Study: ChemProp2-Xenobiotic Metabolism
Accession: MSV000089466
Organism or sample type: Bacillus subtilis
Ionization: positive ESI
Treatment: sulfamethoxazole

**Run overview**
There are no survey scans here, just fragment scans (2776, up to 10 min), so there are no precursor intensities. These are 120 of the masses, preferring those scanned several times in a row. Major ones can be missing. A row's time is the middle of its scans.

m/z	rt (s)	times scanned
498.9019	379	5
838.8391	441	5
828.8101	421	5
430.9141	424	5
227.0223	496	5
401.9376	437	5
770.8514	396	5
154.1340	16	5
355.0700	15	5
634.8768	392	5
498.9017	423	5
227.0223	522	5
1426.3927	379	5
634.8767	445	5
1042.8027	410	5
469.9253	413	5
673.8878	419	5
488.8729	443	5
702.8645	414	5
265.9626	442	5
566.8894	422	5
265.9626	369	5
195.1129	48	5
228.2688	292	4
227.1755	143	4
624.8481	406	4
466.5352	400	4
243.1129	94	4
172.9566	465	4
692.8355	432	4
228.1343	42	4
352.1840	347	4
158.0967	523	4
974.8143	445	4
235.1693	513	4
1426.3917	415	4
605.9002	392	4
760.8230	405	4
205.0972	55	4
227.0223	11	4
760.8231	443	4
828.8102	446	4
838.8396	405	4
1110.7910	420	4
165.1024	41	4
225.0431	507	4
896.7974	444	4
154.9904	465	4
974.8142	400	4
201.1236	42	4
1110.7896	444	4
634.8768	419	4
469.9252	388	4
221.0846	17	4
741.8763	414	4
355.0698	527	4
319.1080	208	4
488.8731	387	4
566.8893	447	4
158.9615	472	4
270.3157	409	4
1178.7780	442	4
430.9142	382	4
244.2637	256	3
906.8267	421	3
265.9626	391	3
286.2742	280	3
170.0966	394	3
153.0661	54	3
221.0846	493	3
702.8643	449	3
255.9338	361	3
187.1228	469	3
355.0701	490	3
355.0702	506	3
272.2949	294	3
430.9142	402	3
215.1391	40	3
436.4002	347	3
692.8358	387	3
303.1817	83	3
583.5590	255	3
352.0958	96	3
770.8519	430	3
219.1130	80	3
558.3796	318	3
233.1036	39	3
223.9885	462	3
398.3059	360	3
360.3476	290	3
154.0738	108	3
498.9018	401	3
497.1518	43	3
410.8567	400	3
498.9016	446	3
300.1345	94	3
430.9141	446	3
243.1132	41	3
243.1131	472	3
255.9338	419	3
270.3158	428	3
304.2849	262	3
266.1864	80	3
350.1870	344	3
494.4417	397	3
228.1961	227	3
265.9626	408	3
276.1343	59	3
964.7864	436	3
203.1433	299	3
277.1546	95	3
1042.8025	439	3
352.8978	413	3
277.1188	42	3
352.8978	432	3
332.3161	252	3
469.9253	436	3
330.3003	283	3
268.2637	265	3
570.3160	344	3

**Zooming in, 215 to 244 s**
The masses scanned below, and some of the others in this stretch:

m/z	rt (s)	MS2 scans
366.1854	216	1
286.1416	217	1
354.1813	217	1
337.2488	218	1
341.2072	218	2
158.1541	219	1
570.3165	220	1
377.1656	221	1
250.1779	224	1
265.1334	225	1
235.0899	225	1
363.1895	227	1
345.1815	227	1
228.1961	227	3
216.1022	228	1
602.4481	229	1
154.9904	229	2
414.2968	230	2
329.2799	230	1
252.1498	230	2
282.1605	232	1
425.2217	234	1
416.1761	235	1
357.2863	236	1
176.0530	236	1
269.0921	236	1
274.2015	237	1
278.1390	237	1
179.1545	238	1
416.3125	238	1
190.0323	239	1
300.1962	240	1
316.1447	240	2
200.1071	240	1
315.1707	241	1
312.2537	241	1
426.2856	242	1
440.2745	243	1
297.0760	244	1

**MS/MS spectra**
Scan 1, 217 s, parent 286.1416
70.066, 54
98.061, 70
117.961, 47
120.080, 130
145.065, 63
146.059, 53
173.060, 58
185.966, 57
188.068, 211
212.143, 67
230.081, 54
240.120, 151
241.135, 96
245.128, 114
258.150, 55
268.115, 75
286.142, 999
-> C15H21NNaO3+; most likely C15H21NO3 as [M+Na]+. No structure assigned.

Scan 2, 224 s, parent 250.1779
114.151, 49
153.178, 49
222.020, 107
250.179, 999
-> Ion formula C13H25NNaO2+; adduct and structure open. Another ion of the same compound would help confirm this.

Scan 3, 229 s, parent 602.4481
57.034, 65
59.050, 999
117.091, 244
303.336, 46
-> C29H64NO11+; most likely C29H60O11 as [M+NH4]+. No structure assigned. Estimated probability 0.90.
Fragment ions: 117.091 C6H13O2+; 59.050 C3H7O+; 57.034 C3H5O+
Ranked candidates for C29H60O11 [M+NH4]+: CC(O)COC(C)COC(C)COC(C)COC(C)COC(C)COC(C)COC(C)COC(C)COCCO (in silico) 0.13; CC(CO)OCC(C)OCC(C)OCC(C)OCC(C)OCC(C)OCC(C)OCC(C)OCC(C)OCCO (in silico) 0.09; CCOCC(O)COC(C)COC(C)COC(C)COC(C)COC(C)COC(C)COC(C)COC(C)CO 0.04; something else 0.74

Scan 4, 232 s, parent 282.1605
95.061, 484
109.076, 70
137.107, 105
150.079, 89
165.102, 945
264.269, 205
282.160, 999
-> Ion formula probably C17H20N3O+. Estimated probability 0.77.
Fragment ions: 282.160 C17H20N3O+ (precursor); 165.102 C9H13N2O+; 137.107 C8H13N2+; 109.076 C6H9N2+; 95.061 C5H7N2+
Ranked candidates for C17H19N3O [M+H]+: 3-butan-2-yl-6-(1H-indol-3-ylmethyl)-1H-pyrazin-2-one, CCC(C)c1ncc(Cc2c[nH]c3ccccc23)[nH]c1=O 0.34; 6-(1H-indol-3-ylmethyl)-3-(2-methylpropyl)-1H-pyrazin-2-one, CC(C)Cc1ncc(Cc2c[nH]c3ccccc23)[nH]c1=O 0.11; something else 0.55

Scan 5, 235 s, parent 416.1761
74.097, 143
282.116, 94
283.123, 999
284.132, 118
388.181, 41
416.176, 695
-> Best formula C28H21N3O as [M+H]+; not identified further.
Fragment ions: 416.176 C28H22N3O+ (precursor); 388.181 C27H22N3+; 284.132 C20H16N2+•; 283.123 C20H15N2+

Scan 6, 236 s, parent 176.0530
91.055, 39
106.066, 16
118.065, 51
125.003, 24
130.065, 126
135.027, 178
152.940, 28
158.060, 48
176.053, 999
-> Ion C10H10NS+; neutral C10H9NS, RDBE 7; structure open.
Fragment ions: 176.053 C10H10NS+ (precursor); 135.027 C8H7S+; 130.065 C9H8N+; 118.065 C8H8N+; 106.066 C7H8N+; 91.055 C7H7+

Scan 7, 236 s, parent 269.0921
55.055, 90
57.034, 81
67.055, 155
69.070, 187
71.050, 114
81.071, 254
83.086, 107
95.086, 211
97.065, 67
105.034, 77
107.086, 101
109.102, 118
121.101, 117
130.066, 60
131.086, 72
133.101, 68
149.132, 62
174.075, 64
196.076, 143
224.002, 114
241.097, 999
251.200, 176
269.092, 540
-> Ion formula probably C15H13N2O3+. Estimated probability 0.59.
Fragment ions: 269.092 C15H13N2O3+ (precursor); 241.097 C14H13N2O2+; 196.076 C13H10NO+; 130.066 C9H8N+; 105.034 C7H5O+; 71.050 C4H7O+; 67.055 C5H7+; 57.034 C3H5O+; 55.055 C4H7+

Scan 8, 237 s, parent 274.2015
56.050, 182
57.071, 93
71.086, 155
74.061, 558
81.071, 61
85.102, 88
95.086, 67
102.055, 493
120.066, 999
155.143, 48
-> C14H28NO4+; most likely C14H27NO4 as [M+H]+. No structure assigned. Estimated probability 1.00. Class: Carboxylic acids and derivatives.
Fragment ions: 155.143 C10H19O+; 120.066 C4H10NO3+; 102.055 C4H8NO2+; 95.086 C7H11+; 85.102 C6H13+; 81.071 C6H9+; 74.061 C3H8NO+; 71.086 C5H11+; 57.071 C4H9+; 56.050 C3H6N+
Ranked candidates for C14H27NO4 [M+H]+: Thr-C10:0, CCCCCCCCCC(=O)NC(C(=O)O)C(C)O (in silico) 0.11; something else 0.89

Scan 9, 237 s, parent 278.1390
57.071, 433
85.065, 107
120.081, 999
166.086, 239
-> C15H20NO4+; most likely C15H19NO4 as [M+H]+. No structure assigned. Estimated probability 0.99.
Fragment ions: 166.086 C9H12NO2+; 120.081 C8H10N+; 85.065 C5H9O+; 57.071 C4H9+
Ranked candidates for C15H19NO4 [M+H]+: CC(C)CC(=O)C(=O)NC(Cc1ccccc1)C(=O)O (in silico) 0.15; CCC(C)C(=O)C(=O)NC(Cc1ccccc1)C(=O)O (in silico) 0.03; something else 0.82

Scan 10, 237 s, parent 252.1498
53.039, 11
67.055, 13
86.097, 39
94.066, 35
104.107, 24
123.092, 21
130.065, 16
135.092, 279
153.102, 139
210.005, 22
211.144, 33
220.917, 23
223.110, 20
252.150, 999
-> Ion formula C16H18N3+; adduct and structure open. Estimated probability 0.98.
Fragment ions: 252.150 C16H18N3+ (precursor); 135.092 C8H11N2+; 130.065 C9H8N+; 123.092 C7H11N2+; 94.066 C6H8N+; 86.097 C5H12N+; 67.055 C5H7+; 53.039 C4H5+

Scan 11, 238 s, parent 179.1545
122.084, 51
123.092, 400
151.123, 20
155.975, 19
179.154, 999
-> C11H19N2+; most likely C11H18N2 as [M+H]+. No structure assigned. Estimated probability 0.93.
Fragment ions: 179.154 C11H19N2+ (precursor); 151.123 C9H15N2+; 123.092 C7H11N2+; 122.084 C7H10N2+•
Ranked candidates for C11H18N2 [M+H]+: Cc1cnc(C)c(CCC(C)C)n1 0.10; 2,5-Dimethyl-3-(2-methylbutyl)pyrazine, CCC(C)Cc1nc(C)cnc1C 0.05; something else 0.85

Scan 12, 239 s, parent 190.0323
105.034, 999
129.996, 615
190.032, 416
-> Ion formula C10H8NOS+; adduct and structure open. Estimated probability 0.99.
Fragment ions: 190.032 C10H8NOS+ (precursor); 105.034 C7H5O+

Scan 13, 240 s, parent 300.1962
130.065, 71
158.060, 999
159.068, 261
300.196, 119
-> Ion formula C19H26NO2+; adduct and structure open. Estimated probability 0.99.
Fragment ions: 300.196 C19H26NO2+ (precursor); 159.068 C10H9NO+•; 158.060 C10H8NO+; 130.065 C9H8N+

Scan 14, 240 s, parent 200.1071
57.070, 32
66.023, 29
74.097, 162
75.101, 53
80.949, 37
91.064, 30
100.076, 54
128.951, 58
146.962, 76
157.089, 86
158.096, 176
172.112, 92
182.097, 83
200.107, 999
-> Ion formula C13H14NO+; adduct and structure open. Estimated probability 0.98.
Fragment ions: 200.107 C13H14NO+ (precursor); 182.097 C13H12N+; 172.112 C12H14N+; 158.096 C11H12N+; 157.089 C11H11N+•; 100.076 C5H10NO+; 57.070 C4H9+

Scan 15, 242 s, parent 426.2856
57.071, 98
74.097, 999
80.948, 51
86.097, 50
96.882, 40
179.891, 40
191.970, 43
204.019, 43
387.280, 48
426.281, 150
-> Ion formula probably C23H40NO6+. Estimated probability 0.76.
Fragment ions: 426.281 C23H40NO6+ (precursor); 86.097 C5H12N+; 74.097 C4H12N+; 57.071 C4H9+

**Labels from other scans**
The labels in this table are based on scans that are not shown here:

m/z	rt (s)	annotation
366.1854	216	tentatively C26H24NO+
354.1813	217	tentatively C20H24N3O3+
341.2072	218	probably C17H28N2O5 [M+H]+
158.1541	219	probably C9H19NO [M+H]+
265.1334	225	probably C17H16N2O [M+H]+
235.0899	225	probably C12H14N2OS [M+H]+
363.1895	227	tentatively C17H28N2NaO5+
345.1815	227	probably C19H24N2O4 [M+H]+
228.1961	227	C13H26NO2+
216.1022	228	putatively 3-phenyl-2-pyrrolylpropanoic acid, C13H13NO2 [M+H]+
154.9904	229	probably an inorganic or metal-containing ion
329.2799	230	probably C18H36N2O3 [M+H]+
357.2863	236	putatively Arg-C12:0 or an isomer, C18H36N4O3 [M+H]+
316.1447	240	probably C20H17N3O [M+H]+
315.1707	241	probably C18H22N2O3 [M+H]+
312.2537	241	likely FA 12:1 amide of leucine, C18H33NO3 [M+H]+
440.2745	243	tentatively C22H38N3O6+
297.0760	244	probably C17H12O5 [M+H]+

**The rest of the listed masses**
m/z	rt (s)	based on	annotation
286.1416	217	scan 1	probably C15H21NO3 [M+Na]+
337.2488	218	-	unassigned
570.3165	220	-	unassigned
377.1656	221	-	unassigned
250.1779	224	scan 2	probably C13H25NNaO2+
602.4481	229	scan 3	probably C29H60O11 [M+NH4]+
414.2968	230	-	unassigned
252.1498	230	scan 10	C16H18N3+
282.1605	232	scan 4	tentatively C17H20N3O+
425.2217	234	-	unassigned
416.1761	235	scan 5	probably C28H21N3O [M+H]+
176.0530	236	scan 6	C10H10NS+
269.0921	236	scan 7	tentatively C15H13N2O3+
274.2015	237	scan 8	probably C14H27NO4 [M+H]+
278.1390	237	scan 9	probably C15H19NO4 [M+H]+
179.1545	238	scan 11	probably C11H18N2 [M+H]+
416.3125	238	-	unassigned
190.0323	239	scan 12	C10H8NOS+
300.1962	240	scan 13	C19H26NO2+
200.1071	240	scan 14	C13H14NO+
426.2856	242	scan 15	tentatively C23H40NO6+